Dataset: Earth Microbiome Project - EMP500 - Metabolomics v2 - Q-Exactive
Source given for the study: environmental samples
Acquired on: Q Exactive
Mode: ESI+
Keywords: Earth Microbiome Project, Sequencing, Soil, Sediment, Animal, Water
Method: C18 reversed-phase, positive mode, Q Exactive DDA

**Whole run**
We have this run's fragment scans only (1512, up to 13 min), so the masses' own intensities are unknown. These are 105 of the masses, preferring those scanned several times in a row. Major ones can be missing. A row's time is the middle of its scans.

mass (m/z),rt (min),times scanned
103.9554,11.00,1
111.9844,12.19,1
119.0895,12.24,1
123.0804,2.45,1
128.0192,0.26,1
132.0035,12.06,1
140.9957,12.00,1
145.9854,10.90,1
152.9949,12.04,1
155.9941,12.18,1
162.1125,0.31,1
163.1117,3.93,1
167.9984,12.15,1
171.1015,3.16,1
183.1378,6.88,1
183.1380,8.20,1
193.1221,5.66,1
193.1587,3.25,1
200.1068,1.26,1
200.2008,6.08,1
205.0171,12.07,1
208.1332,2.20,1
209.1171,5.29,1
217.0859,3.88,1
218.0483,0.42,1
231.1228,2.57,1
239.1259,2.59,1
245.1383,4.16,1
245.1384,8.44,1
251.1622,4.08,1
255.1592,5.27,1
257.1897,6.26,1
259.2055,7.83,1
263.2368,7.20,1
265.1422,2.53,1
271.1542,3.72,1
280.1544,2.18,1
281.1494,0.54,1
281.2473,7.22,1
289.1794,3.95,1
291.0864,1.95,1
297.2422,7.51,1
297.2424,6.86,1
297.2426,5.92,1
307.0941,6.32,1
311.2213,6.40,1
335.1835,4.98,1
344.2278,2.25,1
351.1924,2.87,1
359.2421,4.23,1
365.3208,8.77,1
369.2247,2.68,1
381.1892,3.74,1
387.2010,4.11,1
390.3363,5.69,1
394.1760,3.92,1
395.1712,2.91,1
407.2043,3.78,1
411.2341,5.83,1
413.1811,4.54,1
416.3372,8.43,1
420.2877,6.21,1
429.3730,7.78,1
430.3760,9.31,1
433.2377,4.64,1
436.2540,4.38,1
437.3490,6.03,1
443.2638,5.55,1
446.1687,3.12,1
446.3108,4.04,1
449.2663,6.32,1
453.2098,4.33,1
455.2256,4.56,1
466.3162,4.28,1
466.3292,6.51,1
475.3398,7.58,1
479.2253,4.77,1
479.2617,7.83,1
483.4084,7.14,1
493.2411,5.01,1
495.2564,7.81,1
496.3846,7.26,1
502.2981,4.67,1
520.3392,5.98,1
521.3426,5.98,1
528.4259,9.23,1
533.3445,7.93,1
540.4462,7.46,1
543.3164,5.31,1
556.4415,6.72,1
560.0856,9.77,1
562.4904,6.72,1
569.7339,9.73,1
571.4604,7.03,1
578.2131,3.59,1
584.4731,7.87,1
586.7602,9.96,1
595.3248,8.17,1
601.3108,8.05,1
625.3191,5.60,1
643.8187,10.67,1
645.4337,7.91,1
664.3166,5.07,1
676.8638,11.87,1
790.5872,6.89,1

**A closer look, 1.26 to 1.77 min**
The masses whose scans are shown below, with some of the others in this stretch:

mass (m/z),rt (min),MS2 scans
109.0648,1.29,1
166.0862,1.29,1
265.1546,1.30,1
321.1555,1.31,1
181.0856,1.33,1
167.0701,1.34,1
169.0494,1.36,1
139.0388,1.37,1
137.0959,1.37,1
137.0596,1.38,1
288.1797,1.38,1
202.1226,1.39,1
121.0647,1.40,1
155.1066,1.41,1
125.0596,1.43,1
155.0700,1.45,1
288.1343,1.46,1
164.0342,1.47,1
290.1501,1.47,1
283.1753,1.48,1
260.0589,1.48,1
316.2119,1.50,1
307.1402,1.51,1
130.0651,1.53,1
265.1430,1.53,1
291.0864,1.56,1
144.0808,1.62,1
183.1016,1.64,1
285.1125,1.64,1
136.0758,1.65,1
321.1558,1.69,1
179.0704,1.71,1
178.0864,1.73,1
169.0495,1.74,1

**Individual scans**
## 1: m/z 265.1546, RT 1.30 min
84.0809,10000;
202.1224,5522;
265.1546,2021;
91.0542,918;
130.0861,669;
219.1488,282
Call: Ion C14H21N2O3+, likely [M+H]+ of C14H20N2O3; structure open. Class: Carboxylic acids and derivatives.
Peaks:
84.0809 C5H10N+
91.0542 C7H7+
130.0861 C6H12NO2+
202.1224 C13H16NO+ (loss of CH5NO2)
265.1546 C14H21N2O3+ (precursor)
Chance of each structure for C14H20N2O3 [M+H]+:
2-amino-6-[(2-phenylacetyl)amino]hexanoic acid, NC(CCCCNC(=O)Cc1ccccc1)C(=O)O (in silico): 0.21
none of these: 0.79

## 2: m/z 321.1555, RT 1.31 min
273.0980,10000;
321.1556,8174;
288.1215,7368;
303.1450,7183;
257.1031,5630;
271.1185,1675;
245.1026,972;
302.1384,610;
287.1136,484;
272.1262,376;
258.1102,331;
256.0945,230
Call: Ion C15H21N4O4+, likely [M+H]+ of C15H20N4O4; structure open.
Peaks:
245.1026 C12H13N4O2+ (loss of C3H8O2)
257.1031 C13H13N4O2+
271.1185 C14H15N4O2+
273.0980 C13H13N4O3+
287.1136 C14H15N4O3+
288.1215 C14H16N4O3+•
303.1450 C15H19N4O3+ (loss of H2O)
321.1556 C15H21N4O4+ (precursor)

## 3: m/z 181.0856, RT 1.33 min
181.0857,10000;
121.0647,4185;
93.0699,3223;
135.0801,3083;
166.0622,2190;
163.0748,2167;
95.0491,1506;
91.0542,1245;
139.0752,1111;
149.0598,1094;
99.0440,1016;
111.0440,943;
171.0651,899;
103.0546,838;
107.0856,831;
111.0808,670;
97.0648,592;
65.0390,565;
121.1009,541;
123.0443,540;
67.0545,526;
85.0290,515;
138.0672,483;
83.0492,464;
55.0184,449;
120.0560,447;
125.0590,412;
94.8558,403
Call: Ion formula C10H13O3+; adduct and structure open.
Peaks:
55.0184 C3H3O+
65.0390 C5H5+
67.0545 C5H7+
83.0492 C5H7O+ (loss of C5H6O2)
85.0290 C4H5O2+ (loss of C6H8O)
91.0542 C7H7+ (loss of C3H6O3)
93.0699 C7H9+ (loss of C3H4O3)
95.0491 C6H7O+ (loss of C4H6O2)
97.0648 C6H9O+ (loss of C4H4O2)
99.0440 C5H7O2+ (loss of C5H6O)
103.0546 C8H7+ (loss of C2H6O3)
107.0856 C8H11+ (loss of C2H2O3)
111.0440 C6H7O2+ (loss of C4H6O)
111.0808 C7H11O+ (loss of C3H2O2)
120.0560 C8H8O+•
121.0647 C8H9O+ (loss of C2H4O2)
123.0443 C7H7O2+ (loss of C3H6O)
125.0590 C7H9O2+ (loss of C3H4O)
135.0801 C9H11O+ (loss of CH2O2)
138.0672 C8H10O2+•
139.0752 C8H11O2+ (loss of C2H2O)
149.0598 C9H9O2+ (loss of CH4O)
163.0748 C10H11O2+ (loss of H2O)
166.0622 C9H10O3+•
181.0857 C10H13O3+ (precursor)

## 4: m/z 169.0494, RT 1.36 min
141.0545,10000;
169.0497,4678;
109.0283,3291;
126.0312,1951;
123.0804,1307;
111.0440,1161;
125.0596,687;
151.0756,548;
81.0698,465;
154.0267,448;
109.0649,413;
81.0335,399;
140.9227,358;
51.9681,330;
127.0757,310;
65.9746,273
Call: Ion C8H9O4+, likely [M+H]+ of C8H8O4; structure open.
Peaks:
81.0698 C6H9+ (loss of C2O4)
109.0283 C6H5O2+ (loss of C2H4O2)
111.0440 C6H7O2+ (loss of C2H2O2)
125.0596 C7H9O2+ (loss of CO2)
126.0312 C6H6O3+•
141.0545 C7H9O3+ (loss of CO)
169.0497 C8H9O4+ (precursor)

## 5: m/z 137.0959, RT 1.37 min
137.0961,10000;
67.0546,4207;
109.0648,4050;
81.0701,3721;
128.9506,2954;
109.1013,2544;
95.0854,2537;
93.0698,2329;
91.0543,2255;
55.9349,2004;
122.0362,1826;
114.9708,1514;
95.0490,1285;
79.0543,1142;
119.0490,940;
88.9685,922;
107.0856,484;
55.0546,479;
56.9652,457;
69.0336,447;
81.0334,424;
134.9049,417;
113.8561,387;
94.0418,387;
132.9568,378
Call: Ion formula C9H13O+; adduct and structure open.
Peaks:
55.0546 C4H7+ (loss of C5H6O)
67.0546 C5H7+ (loss of C4H6O)
69.0336 C4H5O+ (loss of C5H8)
79.0543 C6H7+ (loss of C3H6O)
81.0334 C5H5O+ (loss of C4H8)
81.0701 C6H9+ (loss of C3H4O)
91.0543 C7H7+ (loss of C2H6O)
93.0698 C7H9+ (loss of C2H4O)
95.0490 C6H7O+ (loss of C3H6)
95.0854 C7H11+ (loss of C2H2O)
107.0856 C8H11+ (loss of CH2O)
109.0648 C7H9O+ (loss of C2H4)
109.1013 C8H13+ (loss of CO)
137.0961 C9H13O+ (precursor)

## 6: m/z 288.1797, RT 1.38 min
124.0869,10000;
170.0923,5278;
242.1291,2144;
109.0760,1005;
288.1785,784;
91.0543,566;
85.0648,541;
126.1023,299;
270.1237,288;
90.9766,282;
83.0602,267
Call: Ion formula probably C14H26NO5+. A better scan would help confirm this.

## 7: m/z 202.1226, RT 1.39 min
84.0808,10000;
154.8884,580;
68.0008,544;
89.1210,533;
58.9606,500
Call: Ion C13H16NO+, likely [M+H]+ of C13H15NO; structure open.
Peaks:
84.0808 C5H10N+

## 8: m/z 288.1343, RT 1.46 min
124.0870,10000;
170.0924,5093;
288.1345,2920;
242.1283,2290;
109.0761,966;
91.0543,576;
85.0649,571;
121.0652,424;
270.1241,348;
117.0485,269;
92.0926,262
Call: Ion formula C15H18N3O3+; adduct and structure open. Class: Carboxylic acids and derivatives.
Peaks:
85.0649 C5H9O+
91.0543 C7H7+
109.0761 C6H9N2+
121.0652 C8H9O+
124.0870 C6H10N3+
170.0924 C7H12N3O2+
242.1283 C14H16N3O+ (loss of CH2O2)
288.1345 C15H18N3O3+ (precursor)

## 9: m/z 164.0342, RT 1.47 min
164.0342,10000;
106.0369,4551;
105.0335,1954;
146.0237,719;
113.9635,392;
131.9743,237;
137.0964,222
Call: Ion C8H6NO3+, likely [M+H]+ of C8H5NO3; structure open.

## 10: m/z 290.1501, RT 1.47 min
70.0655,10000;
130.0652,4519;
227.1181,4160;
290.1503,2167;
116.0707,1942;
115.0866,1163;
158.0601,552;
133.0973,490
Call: Ion C15H20N3O3+, likely [M+H]+ of C15H19N3O3; structure open. Class: Carboxylic acids and derivatives.
Peaks:
70.0655 C4H8N+
115.0866 C5H11N2O+
116.0707 C5H10NO2+
130.0652 C9H8N+
133.0973 C5H13N2O2+
158.0601 C10H8NO+
227.1181 C14H15N2O+ (loss of CH5NO2)
290.1503 C15H20N3O3+ (precursor)
Chance of each structure for C15H19N3O3 [M+H]+:
2-amino-5-[[2-(1H-indol-3-yl)acetyl]amino]pentanoic acid, NC(CCCNC(=O)Cc1c[nH]c2ccccc12)C(=O)O (in silico): 0.20
none of these: 0.80

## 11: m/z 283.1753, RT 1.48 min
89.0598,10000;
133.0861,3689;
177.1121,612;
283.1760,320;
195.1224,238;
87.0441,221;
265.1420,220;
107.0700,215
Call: Hexaethylene glycol, C12H26O7, [M+H]+, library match (level 2). SMILES OCCOCCOCCOCCOCCOCCO.
Peaks:
87.0441 C4H7O2+
89.0598 C4H9O2+
133.0861 C6H13O3+
177.1121 C8H17O4+
195.1224 C8H19O5+ (loss of C4H8O2)
283.1760 C12H27O7+ (precursor)

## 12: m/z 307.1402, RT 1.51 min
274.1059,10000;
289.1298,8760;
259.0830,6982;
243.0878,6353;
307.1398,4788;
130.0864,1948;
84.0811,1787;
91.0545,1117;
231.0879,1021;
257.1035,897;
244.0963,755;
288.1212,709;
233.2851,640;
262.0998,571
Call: Ion C14H19N4O4+, likely [M+H]+ of C14H18N4O4; structure open. Class: Phenol ethers.
Peaks:
84.0811 C5H10N+
91.0545 C7H7+
130.0864 C6H12NO2+
231.0879 C11H11N4O2+ (loss of C3H8O2)
243.0878 C12H11N4O2+
257.1035 C13H13N4O2+
259.0830 C12H11N4O3+
274.1059 C13H14N4O3+•
289.1298 C14H17N4O3+ (loss of H2O)
307.1398 C14H19N4O4+ (precursor)
Chance of each structure for C14H18N4O4 [M+H]+:
Trimethoprim impurity c, COc1cc(C(O)c2cnc(N)nc2N)cc(OC)c1OC: 0.36
COc1cc(Cc2cnc(=N)n(O)c2N)cc(OC)c1OC: 0.04
none of these: 0.60

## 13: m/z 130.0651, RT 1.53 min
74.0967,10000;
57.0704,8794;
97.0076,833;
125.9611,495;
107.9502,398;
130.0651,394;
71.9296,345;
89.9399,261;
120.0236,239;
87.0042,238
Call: Ion formula probably C9H8N+. A better scan would help confirm this.

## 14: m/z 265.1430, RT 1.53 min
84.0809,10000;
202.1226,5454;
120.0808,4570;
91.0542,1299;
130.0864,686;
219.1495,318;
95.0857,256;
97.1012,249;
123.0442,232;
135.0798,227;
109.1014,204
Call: Low-mass fragments fit 130.0864 C6H12NO2+, 120.0808 C8H10N+, 91.0542 C7H7+, 84.0809 C5H10N+. Possible markers: 120.0808 (phenylalanine immonium), 84.0809 (lysine or pipecolate immonium).

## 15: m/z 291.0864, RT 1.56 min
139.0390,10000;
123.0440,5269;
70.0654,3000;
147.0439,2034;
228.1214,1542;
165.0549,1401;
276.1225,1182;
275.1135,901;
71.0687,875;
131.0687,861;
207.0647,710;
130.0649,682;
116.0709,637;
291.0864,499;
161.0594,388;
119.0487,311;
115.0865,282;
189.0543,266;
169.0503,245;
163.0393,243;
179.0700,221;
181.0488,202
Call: Low-mass fragments fit 139.0390 C7H7O3+, 130.0649 C9H8N+, 123.0440 C7H7O2+, 116.0709 C5H10NO2+, 70.0654 C4H8N+. Possible markers: 70.0654 (proline immonium).

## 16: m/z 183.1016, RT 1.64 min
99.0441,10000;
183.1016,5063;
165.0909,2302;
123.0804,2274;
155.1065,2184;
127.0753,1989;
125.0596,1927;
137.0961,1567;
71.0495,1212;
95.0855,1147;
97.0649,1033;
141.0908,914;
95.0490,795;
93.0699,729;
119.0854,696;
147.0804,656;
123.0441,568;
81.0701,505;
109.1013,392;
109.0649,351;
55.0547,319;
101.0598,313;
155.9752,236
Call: Ion formula C10H15O3+; adduct and structure open.
Peaks:
71.0495 C4H7O+
81.0701 C6H9+
93.0699 C7H9+ (loss of C3H6O3)
95.0490 C6H7O+ (loss of C4H8O2)
95.0855 C7H11+ (loss of C3H4O3)
97.0649 C6H9O+ (loss of C4H6O2)
99.0441 C5H7O2+ (loss of C5H8O)
119.0854 C9H11+ (loss of CH2O2 + H2O)
123.0441 C7H7O2+ (loss of C3H8O)
123.0804 C8H11O+ (loss of C2H4O2)
125.0596 C7H9O2+ (loss of C3H6O)
127.0753 C7H11O2+ (loss of C3H4O)
137.0961 C9H13O+ (loss of CH2O2)
141.0908 C8H13O2+ (loss of C2H2O)
147.0804 C10H11O+ (loss of 2 H2O)
155.1065 C9H15O2+ (loss of CO)
165.0909 C10H13O2+ (loss of H2O)
183.1016 C10H15O3+ (precursor)

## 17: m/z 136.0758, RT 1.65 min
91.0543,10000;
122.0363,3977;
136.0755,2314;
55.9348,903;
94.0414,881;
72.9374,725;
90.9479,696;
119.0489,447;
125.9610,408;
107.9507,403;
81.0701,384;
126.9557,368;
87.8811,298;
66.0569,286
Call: Ion formula C8H10NO+; adduct and structure open.
Peaks:
91.0543 C7H7+ (loss of CH3NO)
119.0489 C8H7O+ (loss of NH3)
136.0755 C8H10NO+ (precursor)

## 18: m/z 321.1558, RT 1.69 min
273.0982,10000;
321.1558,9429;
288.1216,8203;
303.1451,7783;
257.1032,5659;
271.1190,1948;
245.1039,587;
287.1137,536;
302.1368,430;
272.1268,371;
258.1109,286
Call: Ion C15H21N4O4+, likely [M+H]+ of C15H20N4O4; structure open.
Peaks:
245.1039 C12H13N4O2+ (loss of C3H8O2)
257.1032 C13H13N4O2+
271.1190 C14H15N4O2+
273.0982 C13H13N4O3+
287.1137 C14H15N4O3+
288.1216 C14H16N4O3+•
303.1451 C15H19N4O3+ (loss of H2O)
321.1558 C15H21N4O4+ (precursor)

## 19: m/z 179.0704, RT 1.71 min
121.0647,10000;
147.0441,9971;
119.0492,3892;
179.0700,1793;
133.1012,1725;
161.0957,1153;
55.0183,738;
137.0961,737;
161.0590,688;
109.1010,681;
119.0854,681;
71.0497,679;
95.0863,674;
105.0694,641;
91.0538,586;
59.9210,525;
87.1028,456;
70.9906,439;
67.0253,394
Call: Ion formula C10H11O3+; adduct and structure open.
Peaks:
55.0183 C3H3O+
71.0497 C4H7O+
91.0538 C7H7+ (loss of C3H4O3)
95.0863 C7H11+ (loss of C3O3)
105.0694 C8H9+ (loss of C2H2O3)
119.0492 C8H7O+ (loss of C2H4O2)
121.0647 C8H9O+ (loss of C2H2O2)
147.0441 C9H7O2+ (loss of CH4O)
161.0590 C10H9O2+ (loss of H2O)
179.0700 C10H11O3+ (precursor)
Chance of each structure for C10H10O3 [M+H]+:
Methyl 4-hydroxycinnamate, COC(=O)C=Cc1ccc(O)cc1: 0.36
Coniferyl aldehyde, COc1cc(C=CC=O)ccc1O: 0.07
none of these: 0.57

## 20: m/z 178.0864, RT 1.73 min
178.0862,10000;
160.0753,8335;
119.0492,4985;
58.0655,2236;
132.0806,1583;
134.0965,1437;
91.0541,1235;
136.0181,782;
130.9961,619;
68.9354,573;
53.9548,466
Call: Ion formula C10H12NO2+; adduct and structure open.
Peaks:
58.0655 C3H8N+
91.0541 C7H7+ (loss of C3H5NO2)
119.0492 C8H7O+ (loss of C2H5NO)
132.0806 C9H10N+ (loss of CH2O2)
134.0965 C9H12N+ (loss of CO2)
160.0753 C10H10NO+ (loss of H2O)
178.0862 C10H12NO2+ (precursor)

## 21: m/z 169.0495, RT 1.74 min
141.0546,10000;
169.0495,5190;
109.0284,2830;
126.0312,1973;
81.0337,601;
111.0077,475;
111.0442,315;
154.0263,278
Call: Ion formula C8H9O4+; adduct and structure open.
Peaks:
81.0337 C5H5O+ (loss of C3H4O3)
109.0284 C6H5O2+ (loss of C2H4O2)
111.0077 C5H3O3+ (loss of C3H6O)
126.0312 C6H6O3+•
141.0546 C7H9O3+ (loss of CO)
169.0495 C8H9O4+ (precursor)

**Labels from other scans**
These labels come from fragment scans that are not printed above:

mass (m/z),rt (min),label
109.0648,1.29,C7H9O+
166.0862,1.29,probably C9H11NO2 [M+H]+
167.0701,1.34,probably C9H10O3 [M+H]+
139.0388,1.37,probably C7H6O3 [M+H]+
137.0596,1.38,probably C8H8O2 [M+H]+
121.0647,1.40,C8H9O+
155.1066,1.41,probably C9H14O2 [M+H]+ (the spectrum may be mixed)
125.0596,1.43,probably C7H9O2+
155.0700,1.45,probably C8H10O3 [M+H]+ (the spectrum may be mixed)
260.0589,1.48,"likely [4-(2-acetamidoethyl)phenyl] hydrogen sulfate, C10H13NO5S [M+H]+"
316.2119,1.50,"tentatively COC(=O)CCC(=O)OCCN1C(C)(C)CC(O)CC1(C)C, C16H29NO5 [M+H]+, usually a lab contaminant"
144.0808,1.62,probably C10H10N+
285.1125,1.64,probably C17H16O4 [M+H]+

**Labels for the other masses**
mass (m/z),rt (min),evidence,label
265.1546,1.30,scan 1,probably C14H20N2O3 [M+H]+
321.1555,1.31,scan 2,probably C15H20N4O4 [M+H]+
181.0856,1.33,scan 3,C10H13O3+
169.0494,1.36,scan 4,probably C8H8O4 [M+H]+
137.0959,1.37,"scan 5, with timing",probably [M+H-H2O]+ of the molecule that gives 155.1066 (C9H14O2)
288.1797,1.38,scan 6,tentatively C14H26NO5+
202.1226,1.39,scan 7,probably C13H15NO [M+H]+
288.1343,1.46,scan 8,C15H18N3O3+
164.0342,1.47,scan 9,probably C8H5NO3 [M+H]+
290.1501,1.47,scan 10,probably C15H19N3O3 [M+H]+
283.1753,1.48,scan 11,"putatively Hexaethylene glycol, C12H26O7 [M+H]+, usually a lab contaminant"
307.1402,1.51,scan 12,probably C14H18N4O4 [M+H]+
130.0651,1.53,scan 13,tentatively C9H8N+
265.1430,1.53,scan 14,unlabelled
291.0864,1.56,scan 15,unlabelled
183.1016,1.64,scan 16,C10H15O3+
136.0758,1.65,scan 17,C8H10NO+
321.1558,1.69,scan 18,probably C15H20N4O4 [M+H]+
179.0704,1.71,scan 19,C10H11O3+
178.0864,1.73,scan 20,C10H12NO2+
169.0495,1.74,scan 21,C8H9O4+

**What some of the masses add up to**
- At 1.41 min, 2 masses probably come from one molecule, C9H14O2: 155.1066 [M+H]+ and 137.0959 [M+H-H2O]+.